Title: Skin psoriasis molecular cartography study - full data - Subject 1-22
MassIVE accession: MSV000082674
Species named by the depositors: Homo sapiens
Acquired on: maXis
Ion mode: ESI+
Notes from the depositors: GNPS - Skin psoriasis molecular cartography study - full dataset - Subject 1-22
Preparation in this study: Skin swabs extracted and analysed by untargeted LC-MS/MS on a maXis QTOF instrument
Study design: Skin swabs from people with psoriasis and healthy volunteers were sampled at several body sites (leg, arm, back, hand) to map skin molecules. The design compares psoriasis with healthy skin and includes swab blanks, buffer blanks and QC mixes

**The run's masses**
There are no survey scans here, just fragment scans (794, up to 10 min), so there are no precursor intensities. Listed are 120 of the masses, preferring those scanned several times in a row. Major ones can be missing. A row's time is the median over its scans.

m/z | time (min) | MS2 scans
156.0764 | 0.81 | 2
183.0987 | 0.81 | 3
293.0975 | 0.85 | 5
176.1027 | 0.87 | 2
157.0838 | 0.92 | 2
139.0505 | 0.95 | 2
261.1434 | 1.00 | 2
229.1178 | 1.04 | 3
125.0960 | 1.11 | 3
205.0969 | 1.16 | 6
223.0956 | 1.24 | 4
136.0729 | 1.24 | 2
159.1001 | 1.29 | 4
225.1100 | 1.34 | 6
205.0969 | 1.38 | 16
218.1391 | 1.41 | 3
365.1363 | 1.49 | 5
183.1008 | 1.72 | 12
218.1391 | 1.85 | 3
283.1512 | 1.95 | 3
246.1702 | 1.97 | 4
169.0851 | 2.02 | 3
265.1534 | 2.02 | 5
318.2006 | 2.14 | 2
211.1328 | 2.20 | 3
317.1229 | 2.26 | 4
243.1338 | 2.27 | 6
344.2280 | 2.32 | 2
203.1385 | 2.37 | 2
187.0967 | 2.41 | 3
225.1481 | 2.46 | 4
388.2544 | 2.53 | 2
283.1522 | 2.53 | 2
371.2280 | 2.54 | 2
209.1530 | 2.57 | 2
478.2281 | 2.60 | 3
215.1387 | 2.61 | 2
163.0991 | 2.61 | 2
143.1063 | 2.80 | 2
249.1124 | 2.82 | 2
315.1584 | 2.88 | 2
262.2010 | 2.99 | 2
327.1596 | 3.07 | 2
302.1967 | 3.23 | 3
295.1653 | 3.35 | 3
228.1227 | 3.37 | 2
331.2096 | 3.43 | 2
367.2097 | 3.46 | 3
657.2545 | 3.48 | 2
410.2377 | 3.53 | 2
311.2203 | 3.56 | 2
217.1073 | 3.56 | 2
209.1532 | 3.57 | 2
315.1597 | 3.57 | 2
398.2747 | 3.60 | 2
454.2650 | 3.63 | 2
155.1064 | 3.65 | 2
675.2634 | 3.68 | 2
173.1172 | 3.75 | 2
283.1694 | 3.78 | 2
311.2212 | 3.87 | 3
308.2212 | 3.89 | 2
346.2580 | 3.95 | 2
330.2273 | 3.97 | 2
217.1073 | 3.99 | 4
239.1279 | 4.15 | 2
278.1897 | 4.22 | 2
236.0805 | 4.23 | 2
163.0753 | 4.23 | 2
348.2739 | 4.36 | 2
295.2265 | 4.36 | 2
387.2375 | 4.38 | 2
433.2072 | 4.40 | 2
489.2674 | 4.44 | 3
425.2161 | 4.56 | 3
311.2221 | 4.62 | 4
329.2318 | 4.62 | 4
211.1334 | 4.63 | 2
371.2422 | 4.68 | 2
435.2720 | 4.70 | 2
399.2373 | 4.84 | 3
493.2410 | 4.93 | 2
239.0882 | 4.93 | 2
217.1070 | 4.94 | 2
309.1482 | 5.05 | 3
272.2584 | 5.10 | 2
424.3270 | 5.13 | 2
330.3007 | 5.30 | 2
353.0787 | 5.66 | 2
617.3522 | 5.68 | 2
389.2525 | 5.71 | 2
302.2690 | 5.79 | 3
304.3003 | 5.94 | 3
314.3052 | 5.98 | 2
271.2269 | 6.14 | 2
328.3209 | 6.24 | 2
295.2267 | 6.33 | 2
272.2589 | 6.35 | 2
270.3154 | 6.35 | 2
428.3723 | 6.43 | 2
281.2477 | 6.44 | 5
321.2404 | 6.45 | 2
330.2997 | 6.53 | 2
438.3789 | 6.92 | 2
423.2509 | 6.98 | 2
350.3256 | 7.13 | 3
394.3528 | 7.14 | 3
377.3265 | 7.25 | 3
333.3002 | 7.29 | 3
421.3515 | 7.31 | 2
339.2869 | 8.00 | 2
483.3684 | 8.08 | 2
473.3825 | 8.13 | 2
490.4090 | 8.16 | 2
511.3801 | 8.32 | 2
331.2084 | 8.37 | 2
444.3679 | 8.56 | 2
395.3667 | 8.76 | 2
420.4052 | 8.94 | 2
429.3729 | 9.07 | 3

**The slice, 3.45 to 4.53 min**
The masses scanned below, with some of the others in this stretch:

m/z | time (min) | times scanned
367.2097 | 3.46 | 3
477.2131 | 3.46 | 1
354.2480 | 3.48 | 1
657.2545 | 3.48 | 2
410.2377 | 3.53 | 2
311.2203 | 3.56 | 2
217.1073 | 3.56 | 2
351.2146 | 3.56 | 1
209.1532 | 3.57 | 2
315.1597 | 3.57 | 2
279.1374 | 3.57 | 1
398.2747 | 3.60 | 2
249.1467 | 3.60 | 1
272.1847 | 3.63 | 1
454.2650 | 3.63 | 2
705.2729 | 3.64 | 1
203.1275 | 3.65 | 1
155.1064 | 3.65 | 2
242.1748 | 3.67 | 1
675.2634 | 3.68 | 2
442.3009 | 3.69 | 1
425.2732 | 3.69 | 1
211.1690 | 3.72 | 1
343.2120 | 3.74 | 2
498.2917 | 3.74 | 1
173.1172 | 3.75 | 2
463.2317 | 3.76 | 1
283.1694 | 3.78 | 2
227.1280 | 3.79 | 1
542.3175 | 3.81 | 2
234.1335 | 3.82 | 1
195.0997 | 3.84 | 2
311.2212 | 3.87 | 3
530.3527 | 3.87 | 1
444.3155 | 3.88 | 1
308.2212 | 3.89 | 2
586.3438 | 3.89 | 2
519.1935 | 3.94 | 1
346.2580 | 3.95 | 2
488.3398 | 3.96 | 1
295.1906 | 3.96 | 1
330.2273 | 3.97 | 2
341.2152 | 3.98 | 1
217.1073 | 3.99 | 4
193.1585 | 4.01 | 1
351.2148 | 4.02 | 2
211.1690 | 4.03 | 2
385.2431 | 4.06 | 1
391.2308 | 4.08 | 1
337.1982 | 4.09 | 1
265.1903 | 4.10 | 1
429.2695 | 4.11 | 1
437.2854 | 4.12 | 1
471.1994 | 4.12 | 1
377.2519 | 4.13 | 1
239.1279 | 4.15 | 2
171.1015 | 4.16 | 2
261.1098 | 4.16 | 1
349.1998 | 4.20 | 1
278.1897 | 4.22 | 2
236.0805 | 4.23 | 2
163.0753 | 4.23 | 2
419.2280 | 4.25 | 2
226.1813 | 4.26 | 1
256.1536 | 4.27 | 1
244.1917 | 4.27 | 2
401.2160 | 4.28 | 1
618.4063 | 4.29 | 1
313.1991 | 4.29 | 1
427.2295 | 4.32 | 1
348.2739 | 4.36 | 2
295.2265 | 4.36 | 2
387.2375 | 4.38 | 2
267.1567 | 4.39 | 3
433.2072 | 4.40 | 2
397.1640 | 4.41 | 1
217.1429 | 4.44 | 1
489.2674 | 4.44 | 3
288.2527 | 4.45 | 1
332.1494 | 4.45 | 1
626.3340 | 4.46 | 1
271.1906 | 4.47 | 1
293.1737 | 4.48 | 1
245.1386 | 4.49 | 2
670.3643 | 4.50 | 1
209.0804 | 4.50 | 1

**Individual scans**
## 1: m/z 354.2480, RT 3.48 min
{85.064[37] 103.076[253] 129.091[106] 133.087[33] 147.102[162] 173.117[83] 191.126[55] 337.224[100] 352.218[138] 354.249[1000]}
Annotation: Likely formula C16H32O7 ([M+NH4]+, ion C16H36NO7+). Confidence 0.95. Likely class: Organooxygen compounds.
Assigned peaks:
354.249 C16H36NO7+ precursor
191.126 C9H19O4+
173.117 C9H17O3+
147.102 C7H15O3+
133.087 C6H13O3+
129.091 C7H13O2+
103.076 C5H11O2+
85.064 C5H9O+
Structure candidates for C16H32O7 [M+NH4]+, most likely first:
C=CCOCCOCCOCCOCCOCCOCCOC, p=30%
not listed, p=70%

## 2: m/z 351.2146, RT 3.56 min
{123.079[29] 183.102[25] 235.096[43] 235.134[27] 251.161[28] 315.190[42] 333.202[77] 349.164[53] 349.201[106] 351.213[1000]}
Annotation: Tentative composition C20H31O5+. A better scan would help confirm this.

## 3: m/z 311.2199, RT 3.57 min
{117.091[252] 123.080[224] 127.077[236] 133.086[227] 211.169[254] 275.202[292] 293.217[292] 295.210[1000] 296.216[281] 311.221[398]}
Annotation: Tentative composition C18H31O4+. A better scan would help confirm this. Much of the strong signal is not assigned to this ion.

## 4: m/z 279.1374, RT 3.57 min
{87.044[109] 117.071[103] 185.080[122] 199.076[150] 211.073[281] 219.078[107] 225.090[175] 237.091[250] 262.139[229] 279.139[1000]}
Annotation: Tentative composition C19H19O2+.

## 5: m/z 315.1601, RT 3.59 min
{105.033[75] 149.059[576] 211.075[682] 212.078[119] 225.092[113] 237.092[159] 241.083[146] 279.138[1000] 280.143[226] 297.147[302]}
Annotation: Ion formula C19H23O4+; adduct and structure open. Confidence 1.00.
Assigned peaks:
297.147 C19H21O3+
279.138 C19H19O2+
237.092 C16H13O2+
225.092 C15H13O2+
211.075 C14H11O2+
149.059 C9H9O2+
105.033 C7H5O+

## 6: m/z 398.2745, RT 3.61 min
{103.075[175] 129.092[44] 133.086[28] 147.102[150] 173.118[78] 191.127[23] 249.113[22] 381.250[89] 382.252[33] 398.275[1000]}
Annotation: Tentative composition C18H40NO8+. Confidence 0.55.
Assigned peaks:
398.275 C18H40NO8+ precursor
381.250 C18H37O8+
191.127 C9H19O4+
173.118 C12H15N+•
147.102 C7H15O3+
133.086 C6H13O3+
129.092 C7H13O2+
103.075 C5H11O2+
Structure candidates for C18H39NO8 [M+H]+, most likely first:
COCCOCCOCCOCCNCCOCCOCCOCCOC, p=30%
not listed, p=70%

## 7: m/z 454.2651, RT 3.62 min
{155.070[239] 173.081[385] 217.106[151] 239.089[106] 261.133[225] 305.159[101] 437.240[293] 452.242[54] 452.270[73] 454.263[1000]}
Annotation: Likely formula C20H36O10 ([M+NH4]+, ion C20H40NO10+). Confidence 0.94. Likely class: Carboxylic acids and derivatives.
Assigned peaks:
454.263 C20H40NO10+ precursor
437.240 C20H37O10+
305.159 C14H25O7+
261.133 C12H21O6+
217.106 C10H17O5+
173.081 C8H13O4+
155.070 C8H11O3+
Structure candidates for C20H36O10 [M+NH4]+, most likely first:
O=C1CCCCC(=O)OCCOCCOCCOCCOCCOCCOCCO1 (in silico), p=15%
not listed, p=85%

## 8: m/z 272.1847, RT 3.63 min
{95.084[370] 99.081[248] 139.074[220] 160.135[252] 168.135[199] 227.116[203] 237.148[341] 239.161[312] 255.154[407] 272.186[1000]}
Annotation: Tentative composition C14H26NO4+.

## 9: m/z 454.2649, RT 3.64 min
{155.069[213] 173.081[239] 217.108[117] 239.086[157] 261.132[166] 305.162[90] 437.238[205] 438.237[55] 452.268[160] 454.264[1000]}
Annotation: Tentative composition C20H40NO10+. Confidence 0.60.
Assigned peaks:
454.264 C20H40NO10+ precursor
437.238 C20H37O10+
305.162 C17H23NO4+•
261.132 C12H21O6+
217.108 C10H17O5+
173.081 C8H13O4+
155.069 C8H11O3+
Structure candidates, most likely first:
NCCOCCOCCOCCOCCOCCOCCOC(=O)CCCCC(=O)O as [M+H]+, p=13%
O=C(CCCCC(=O)OCCOCCO)OCCCCCC(=O)OCCOCCO as [M+NH4]+, p=4%
not listed, p=83%

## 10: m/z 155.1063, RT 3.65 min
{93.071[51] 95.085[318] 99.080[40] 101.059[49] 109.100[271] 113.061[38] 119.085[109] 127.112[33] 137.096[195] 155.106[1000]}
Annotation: Ion formula C9H15O2+; adduct and structure open. A better scan would help confirm this. Confidence 0.98.
Assigned peaks:
155.106 C9H15O2+ precursor
137.096 C9H13O+
127.112 C8H15O+
119.085 C9H11+
109.100 C8H13+
101.059 C5H9O2+
99.080 C6H11O+
95.085 C7H11+
93.071 C7H9+

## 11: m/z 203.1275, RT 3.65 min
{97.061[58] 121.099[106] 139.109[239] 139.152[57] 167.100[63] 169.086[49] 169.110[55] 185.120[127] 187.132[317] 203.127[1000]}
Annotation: Likely formula C10H18O4 ([M+H]+, ion C10H19O4+).

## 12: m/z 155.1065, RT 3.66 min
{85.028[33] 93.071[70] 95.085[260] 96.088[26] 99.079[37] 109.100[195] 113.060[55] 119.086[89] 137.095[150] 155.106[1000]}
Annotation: Ion formula C9H15O2+; adduct and structure open. Confidence 1.00.
Assigned peaks:
155.106 C9H15O2+ precursor
137.095 C9H13O+
119.086 C9H11+
113.060 C6H9O2+
109.100 C8H13+
99.079 C6H11O+
95.085 C7H11+
93.071 C7H9+
85.028 C4H5O2+

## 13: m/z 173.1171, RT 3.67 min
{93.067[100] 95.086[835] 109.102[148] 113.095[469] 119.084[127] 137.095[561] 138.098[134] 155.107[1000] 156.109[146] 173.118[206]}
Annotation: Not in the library, but it fragments like delta-Decalactone (CCCCCC1CCCC(=O)O1) offset by +1.9793 = +O -CH2. (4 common, 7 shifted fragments) Formula C9H16O3, [M+H]+. The scaffold is a hypothesis.
Assigned peaks:
173.118 C9H17O3+ precursor
155.107 C9H15O2+
137.095 C9H13O+
113.095 C7H13O+
109.102 C8H13+
95.086 C7H11+

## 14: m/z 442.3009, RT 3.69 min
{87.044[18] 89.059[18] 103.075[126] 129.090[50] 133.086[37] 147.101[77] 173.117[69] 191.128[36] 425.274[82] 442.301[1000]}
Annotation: Likely formula C20H40O9 ([M+NH4]+, ion C20H44NO9+). Confidence 0.96.
Assigned peaks:
442.301 C20H44NO9+ precursor
425.274 C20H41O9+
191.128 C9H19O4+
173.117 C9H17O3+
147.101 C7H15O3+
133.086 C6H13O3+
129.090 C7H13O2+
103.075 C5H11O2+
89.059 C4H9O2+
87.044 C4H7O2+
Structure candidates for C20H40O9 [M+NH4]+, most likely first:
C=CCOCCOCCOCCOCCOCCOCCOCCOCCOC, p=46%
not listed, p=54%

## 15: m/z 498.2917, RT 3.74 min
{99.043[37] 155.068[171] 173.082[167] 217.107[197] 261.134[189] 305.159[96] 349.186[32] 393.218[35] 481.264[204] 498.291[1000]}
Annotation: Ion formula C22H44NO11+; adduct and structure open. Confidence 0.95.
Assigned peaks:
498.291 C22H44NO11+ precursor
481.264 C22H41O11+
349.186 C16H29O8+
305.159 C14H25O7+
261.134 C12H21O6+
217.107 C10H17O5+
173.082 C11H11NO+•
99.043 C5H7O2+

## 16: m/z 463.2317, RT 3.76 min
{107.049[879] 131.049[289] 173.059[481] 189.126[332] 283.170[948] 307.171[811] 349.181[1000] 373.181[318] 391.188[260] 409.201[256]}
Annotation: Appears at about the same time as scan 14, and together they fit one molecule, C20H40O9, as [M+NH4]+ there and [M+K]+ here. Going by this scan only: Likely formula C25H34O8 ([M+H]+, ion C25H35O8+). Confidence 0.97.
Assigned peaks:
409.201 C25H29O5+
391.188 C25H27O4+
373.181 C25H25O3+
349.181 C23H25O3+
283.170 C19H23O2+
189.126 C13H17O+
173.059 C11H9O2+
131.049 C9H7O+
107.049 C7H7O+
Structure candidates for C25H34O8 [M+H]+, most likely first:
OCC1OC(OC(CCCCc2ccc(O)cc2)CCc2ccc(O)cc2)C(O)C(O)C1O, p=10%
not listed, p=90%

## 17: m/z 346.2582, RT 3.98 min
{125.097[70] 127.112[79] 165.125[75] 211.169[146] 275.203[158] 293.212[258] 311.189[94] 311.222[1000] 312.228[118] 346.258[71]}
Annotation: Likely formula C18H32O5 ([M+NH4]+, ion C18H36NO5+). Confidence 0.96.
Assigned peaks:
346.258 C18H36NO5+ precursor
311.222 C18H31O4+
293.212 C18H29O3+
211.169 C13H23O2+
127.112 C8H15O+
125.097 C8H13O+

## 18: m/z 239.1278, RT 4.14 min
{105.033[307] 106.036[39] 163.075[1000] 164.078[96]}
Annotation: Likely formula C13H18O4 ([M+H]+, ion C13H19O4+). Confidence 1.00. Likely class: Benzene and substituted derivatives.
Assigned peaks:
163.075 C10H11O2+
105.033 C7H5O+

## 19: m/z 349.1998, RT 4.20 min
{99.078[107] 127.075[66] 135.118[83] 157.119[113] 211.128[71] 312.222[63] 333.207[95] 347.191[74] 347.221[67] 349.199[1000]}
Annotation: Tentative composition C20H29O5+. A better scan would help confirm this.

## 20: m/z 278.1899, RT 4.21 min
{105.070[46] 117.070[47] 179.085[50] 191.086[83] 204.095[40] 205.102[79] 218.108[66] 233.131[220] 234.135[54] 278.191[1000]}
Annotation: Ion formula C20H24N+; adduct and structure open. Confidence 1.00. Likely class: Dibenzocycloheptenes.
Assigned peaks:
278.191 C20H24N+ precursor
233.131 C18H17+
218.108 C17H14+•
205.102 C16H13+
191.086 C15H11+
179.085 C14H11+
117.070 C9H9+
105.070 C8H9+

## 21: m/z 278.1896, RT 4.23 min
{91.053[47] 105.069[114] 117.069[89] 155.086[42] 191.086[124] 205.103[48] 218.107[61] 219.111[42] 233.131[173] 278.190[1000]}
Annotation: Ion formula C20H24N+; adduct and structure open. A better scan would help confirm this. Confidence 0.96.
Assigned peaks:
278.190 C20H24N+ precursor
233.131 C18H17+
191.086 C15H11+
155.086 C12H11+
117.069 C9H9+
105.069 C8H9+
91.053 C7H7+

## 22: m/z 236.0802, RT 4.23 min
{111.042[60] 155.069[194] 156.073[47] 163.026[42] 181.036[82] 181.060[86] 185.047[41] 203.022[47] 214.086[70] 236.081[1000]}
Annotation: No confident match or formula.

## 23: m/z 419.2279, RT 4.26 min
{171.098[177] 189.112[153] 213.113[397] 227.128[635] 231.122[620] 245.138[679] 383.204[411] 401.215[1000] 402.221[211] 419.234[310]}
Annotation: Tentative composition C20H35O9+.
Assigned peaks:
401.215 C20H33O8+
383.204 C20H31O7+
245.138 C12H21O5+
231.122 C11H19O5+
227.128 C12H19O4+
213.113 C11H17O4+
189.112 C9H17O4+

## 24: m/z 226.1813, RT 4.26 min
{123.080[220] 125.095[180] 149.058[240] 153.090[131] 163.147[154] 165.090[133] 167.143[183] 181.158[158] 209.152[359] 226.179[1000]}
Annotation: Tentative composition C13H24NO2+.

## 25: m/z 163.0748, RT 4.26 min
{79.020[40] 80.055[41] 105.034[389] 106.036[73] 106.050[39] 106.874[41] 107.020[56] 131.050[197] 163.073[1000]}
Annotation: Candidate ion formulas, none certain: C10H11O2+ 0.78. Under C10H11O2+: peaks explained: 131.050 C9H7O+, 105.034 C7H5O+.

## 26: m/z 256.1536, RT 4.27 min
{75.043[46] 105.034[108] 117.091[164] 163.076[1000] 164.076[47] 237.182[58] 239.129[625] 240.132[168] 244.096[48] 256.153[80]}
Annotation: Likely formula C13H18O4 ([M+NH4]+, ion C13H22NO4+). Confidence 0.96. Likely class: Benzene and substituted derivatives.
Assigned peaks:
256.153 C13H22NO4+ precursor
239.129 C13H19O4+
163.076 C10H11O2+
117.091 C6H13O2+
105.034 C7H5O+
75.043 C3H7O2+

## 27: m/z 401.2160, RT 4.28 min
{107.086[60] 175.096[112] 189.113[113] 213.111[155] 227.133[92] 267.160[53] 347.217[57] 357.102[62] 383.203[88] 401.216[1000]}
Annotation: Tentative composition C20H33O8+.

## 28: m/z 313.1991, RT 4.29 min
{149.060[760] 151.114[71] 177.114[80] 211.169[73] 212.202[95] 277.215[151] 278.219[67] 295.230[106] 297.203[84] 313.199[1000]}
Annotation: Tentative composition C15H30NaO5+. This ion alone may not settle the call.

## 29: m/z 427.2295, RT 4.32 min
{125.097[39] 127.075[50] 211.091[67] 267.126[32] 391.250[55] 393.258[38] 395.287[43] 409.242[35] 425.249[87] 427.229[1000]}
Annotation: Tentative composition C21H34F2NaO5+. This ion alone may not settle the call.

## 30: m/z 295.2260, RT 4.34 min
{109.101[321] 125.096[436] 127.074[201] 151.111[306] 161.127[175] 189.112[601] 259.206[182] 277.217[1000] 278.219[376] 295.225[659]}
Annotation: Ion formula C18H31O3+; adduct and structure open.

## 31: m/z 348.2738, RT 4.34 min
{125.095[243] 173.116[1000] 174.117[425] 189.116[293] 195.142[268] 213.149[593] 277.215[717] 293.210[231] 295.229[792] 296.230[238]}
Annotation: Tentative composition C18H38NO5+.

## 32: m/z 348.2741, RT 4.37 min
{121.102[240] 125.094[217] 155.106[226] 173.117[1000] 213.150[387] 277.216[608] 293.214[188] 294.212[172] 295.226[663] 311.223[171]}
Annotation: Likely formula C18H34O5 ([M+NH4]+, ion C18H38NO5+). Confidence 0.90.
Assigned peaks:
295.226 C18H31O3+
277.216 C18H29O2+
173.117 C9H17O3+
155.106 C9H15O2+
121.102 C9H13+

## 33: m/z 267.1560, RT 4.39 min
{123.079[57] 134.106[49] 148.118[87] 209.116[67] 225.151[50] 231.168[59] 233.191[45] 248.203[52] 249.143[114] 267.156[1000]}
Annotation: Tentative composition C13H24NaO4+. A better scan would help confirm this.

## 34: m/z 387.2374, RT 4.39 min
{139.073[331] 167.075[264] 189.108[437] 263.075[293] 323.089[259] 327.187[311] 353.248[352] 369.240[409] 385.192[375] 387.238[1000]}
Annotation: Tentative composition C20H35O7+. A better scan would help confirm this. Much of the strong signal is not assigned to this ion.

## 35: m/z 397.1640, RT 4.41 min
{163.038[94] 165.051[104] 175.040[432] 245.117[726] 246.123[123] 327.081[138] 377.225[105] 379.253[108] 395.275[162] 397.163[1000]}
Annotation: Tentative composition C23H25O6+. Confidence 0.58.
Assigned peaks:
397.163 C23H25O6+ precursor
245.117 C15H17O3+
175.040 C10H7O3+
163.038 C9H7O3+

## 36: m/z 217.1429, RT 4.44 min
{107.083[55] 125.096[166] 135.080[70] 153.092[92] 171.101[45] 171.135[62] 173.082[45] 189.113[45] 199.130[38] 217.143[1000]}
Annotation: Likely formula C11H20O4 ([M+H]+, ion C11H21O4+). A better scan would help confirm this. Confidence 0.93.
Assigned peaks:
217.143 C11H21O4+ precursor
189.113 C9H17O4+
171.101 C9H15O3+
153.092 C9H13O2+
135.080 C9H11O+
125.096 C8H13O+
Structure candidates for C11H20O4 [M+H]+, most likely first:
azelaic acid monoethyl ester, CCOC(=O)CCCCCCCC(=O)O, p=49%
Undecanedioic acid, O=C(O)CCCCCCCCCC(=O)O, p=3%
not listed, p=48%

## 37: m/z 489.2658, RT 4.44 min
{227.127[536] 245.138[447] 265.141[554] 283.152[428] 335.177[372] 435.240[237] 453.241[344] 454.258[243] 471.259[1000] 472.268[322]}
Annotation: Tentative composition C24H41O10+. A better scan would help confirm this. Confidence 0.69.
Assigned peaks:
472.268 C24H40O9+•
471.259 C24H39O9+
454.258 C24H38O8+•
435.240 C24H35O7+
283.152 C15H23O5+
245.138 C12H21O5+
227.127 C12H19O4+

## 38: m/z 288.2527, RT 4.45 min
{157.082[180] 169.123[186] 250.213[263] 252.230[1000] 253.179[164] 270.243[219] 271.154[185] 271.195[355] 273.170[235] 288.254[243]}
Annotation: Tentative composition C16H34NO3+. Much of the strong signal is not assigned to this ion.

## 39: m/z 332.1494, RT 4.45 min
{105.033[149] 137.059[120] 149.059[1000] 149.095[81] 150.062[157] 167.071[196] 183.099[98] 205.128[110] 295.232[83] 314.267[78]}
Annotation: Ion formula C18H22NO5+; adduct and structure open. Confidence 0.95.
Assigned peaks:
167.071 C9H11O3+
149.095 C10H13O+
149.059 C9H9O2+
137.059 C8H9O2+
105.033 C7H5O+

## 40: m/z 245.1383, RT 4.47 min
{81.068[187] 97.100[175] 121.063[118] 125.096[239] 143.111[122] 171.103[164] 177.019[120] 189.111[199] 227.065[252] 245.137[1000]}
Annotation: Tentative composition C12H21O5+. A better scan would help confirm this.

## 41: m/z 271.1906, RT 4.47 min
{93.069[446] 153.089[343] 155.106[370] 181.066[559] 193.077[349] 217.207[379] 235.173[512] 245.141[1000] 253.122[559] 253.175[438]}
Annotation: Tentative composition C15H27O4+. Much of the strong signal is not assigned to this ion.

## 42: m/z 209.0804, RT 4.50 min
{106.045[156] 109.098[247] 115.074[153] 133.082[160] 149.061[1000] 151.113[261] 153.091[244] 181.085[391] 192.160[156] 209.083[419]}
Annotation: Likely formula C11H12O4 ([M+H]+, ion C11H13O4+).

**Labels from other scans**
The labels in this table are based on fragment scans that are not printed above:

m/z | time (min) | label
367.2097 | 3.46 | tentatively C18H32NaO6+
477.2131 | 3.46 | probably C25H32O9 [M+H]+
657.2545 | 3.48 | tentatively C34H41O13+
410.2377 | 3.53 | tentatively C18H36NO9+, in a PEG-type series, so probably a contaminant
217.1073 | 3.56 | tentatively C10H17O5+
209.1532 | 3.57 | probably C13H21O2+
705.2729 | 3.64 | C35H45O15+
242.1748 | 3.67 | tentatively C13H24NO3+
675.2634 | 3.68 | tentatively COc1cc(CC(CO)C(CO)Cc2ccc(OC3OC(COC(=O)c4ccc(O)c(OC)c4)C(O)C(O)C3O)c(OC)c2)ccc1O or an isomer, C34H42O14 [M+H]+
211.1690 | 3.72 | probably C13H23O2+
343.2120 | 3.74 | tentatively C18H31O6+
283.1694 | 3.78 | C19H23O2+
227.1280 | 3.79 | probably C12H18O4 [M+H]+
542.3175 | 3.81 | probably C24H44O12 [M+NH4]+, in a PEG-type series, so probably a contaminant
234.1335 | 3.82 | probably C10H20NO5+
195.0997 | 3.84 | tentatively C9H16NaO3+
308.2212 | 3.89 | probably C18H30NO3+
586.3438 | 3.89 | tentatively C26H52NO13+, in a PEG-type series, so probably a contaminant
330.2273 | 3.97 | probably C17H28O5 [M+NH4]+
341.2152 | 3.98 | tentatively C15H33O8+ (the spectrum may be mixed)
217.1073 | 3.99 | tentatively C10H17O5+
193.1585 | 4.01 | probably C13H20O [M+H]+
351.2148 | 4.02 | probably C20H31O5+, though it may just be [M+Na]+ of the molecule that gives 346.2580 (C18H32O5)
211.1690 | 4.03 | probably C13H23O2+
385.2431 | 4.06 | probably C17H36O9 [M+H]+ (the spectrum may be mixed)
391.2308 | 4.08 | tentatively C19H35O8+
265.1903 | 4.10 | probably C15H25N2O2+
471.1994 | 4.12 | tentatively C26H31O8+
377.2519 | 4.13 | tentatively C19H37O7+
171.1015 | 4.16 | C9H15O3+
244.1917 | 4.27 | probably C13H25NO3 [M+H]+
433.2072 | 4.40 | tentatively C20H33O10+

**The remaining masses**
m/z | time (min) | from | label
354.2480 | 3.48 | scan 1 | probably C16H32O7 [M+NH4]+
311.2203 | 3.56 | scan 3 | tentatively C18H31O4+ (the spectrum may be mixed)
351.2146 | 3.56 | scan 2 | tentatively C20H31O5+
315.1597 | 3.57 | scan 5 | C19H23O4+
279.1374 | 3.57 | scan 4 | tentatively C19H19O2+
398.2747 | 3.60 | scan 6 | tentatively C18H40NO8+
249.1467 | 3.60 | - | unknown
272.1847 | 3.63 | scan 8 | tentatively C14H26NO4+
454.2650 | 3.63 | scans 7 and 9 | probably C20H36O10 [M+NH4]+, in a PEG-type series, so probably a contaminant
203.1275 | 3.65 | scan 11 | probably C10H18O4 [M+H]+
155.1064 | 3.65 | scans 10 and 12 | probably C9H15O2+
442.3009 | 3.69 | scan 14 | probably C20H40O9 [M+NH4]+
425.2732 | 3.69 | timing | probably [M+H]+ of the molecule that gives 442.3009 (C20H40O9)
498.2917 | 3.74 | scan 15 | C22H44NO11+, in a PEG-type series, so probably a contaminant
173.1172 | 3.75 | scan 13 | probably C9H16O3 [M+H]+
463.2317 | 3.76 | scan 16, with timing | probably C25H34O8 [M+H]+, though it may just be [M+K]+ of the molecule that gives 442.3009 (C20H40O9)
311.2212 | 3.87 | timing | probably [M+H-H2O]+ of the molecule that gives 346.2580 (C18H32O5)
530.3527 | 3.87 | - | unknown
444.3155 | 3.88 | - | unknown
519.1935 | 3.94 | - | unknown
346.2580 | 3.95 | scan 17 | probably C18H32O5 [M+NH4]+
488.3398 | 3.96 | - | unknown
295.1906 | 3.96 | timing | probably [M+H-H2O]+ of the molecule that gives 330.2273 (C17H28O5)
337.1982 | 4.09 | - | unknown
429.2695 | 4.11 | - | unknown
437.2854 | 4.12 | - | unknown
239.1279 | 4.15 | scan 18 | probably C13H18O4 [M+H]+
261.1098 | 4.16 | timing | probably [M+Na]+ of the molecule that gives 239.1279 (C13H18O4)
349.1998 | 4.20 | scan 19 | tentatively C20H29O5+
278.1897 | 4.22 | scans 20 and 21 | C20H24N+
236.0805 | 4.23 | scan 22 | unknown
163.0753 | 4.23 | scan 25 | unknown
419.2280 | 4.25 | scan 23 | tentatively C20H35O9+
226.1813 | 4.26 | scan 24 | tentatively C13H24NO2+
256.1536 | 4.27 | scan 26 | probably C13H18O4 [M+NH4]+
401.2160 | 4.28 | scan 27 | tentatively C20H33O8+
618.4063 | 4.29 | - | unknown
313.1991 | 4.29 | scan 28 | tentatively C15H30NaO5+
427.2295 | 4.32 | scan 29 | tentatively C21H34F2NaO5+
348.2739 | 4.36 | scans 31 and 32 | probably C18H34O5 [M+NH4]+
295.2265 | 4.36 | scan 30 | probably C18H31O3+
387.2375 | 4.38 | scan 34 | tentatively C20H35O7+ (the spectrum may be mixed)
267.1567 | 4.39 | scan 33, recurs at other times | tentatively C13H24NaO4+ (perhaps background, or a peak's tail)
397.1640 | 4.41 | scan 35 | tentatively C23H25O6+
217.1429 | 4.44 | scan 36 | probably C11H20O4 [M+H]+
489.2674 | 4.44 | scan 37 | tentatively C24H41O10+
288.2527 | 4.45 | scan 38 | tentatively C16H34NO3+ (the spectrum may be mixed)
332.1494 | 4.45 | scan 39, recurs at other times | C18H22NO5+ (perhaps background, or a peak's tail)
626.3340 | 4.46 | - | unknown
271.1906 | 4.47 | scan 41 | tentatively C15H27O4+ (the spectrum may be mixed)
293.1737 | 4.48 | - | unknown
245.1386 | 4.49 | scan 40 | tentatively C12H21O5+
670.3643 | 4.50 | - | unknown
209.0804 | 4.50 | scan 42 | probably C11H12O4 [M+H]+

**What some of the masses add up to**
- At 3.69 min, 2 masses probably come from one molecule, C20H40O9: 442.3009 [M+NH4]+ and 425.2732 [M+H]+.
- At 3.95 min, 2 masses probably come from one molecule, C18H32O5: 346.2580 [M+NH4]+ and 311.2212 [M+H-H2O]+.
- At 3.97 min, 2 masses probably come from one molecule, C17H28O5: 330.2273 [M+NH4]+ and 295.1906 [M+H-H2O]+.
- At 4.15 min, 2 masses probably come from one molecule, C13H18O4: 239.1279 [M+H]+ and 261.1098 [M+Na]+.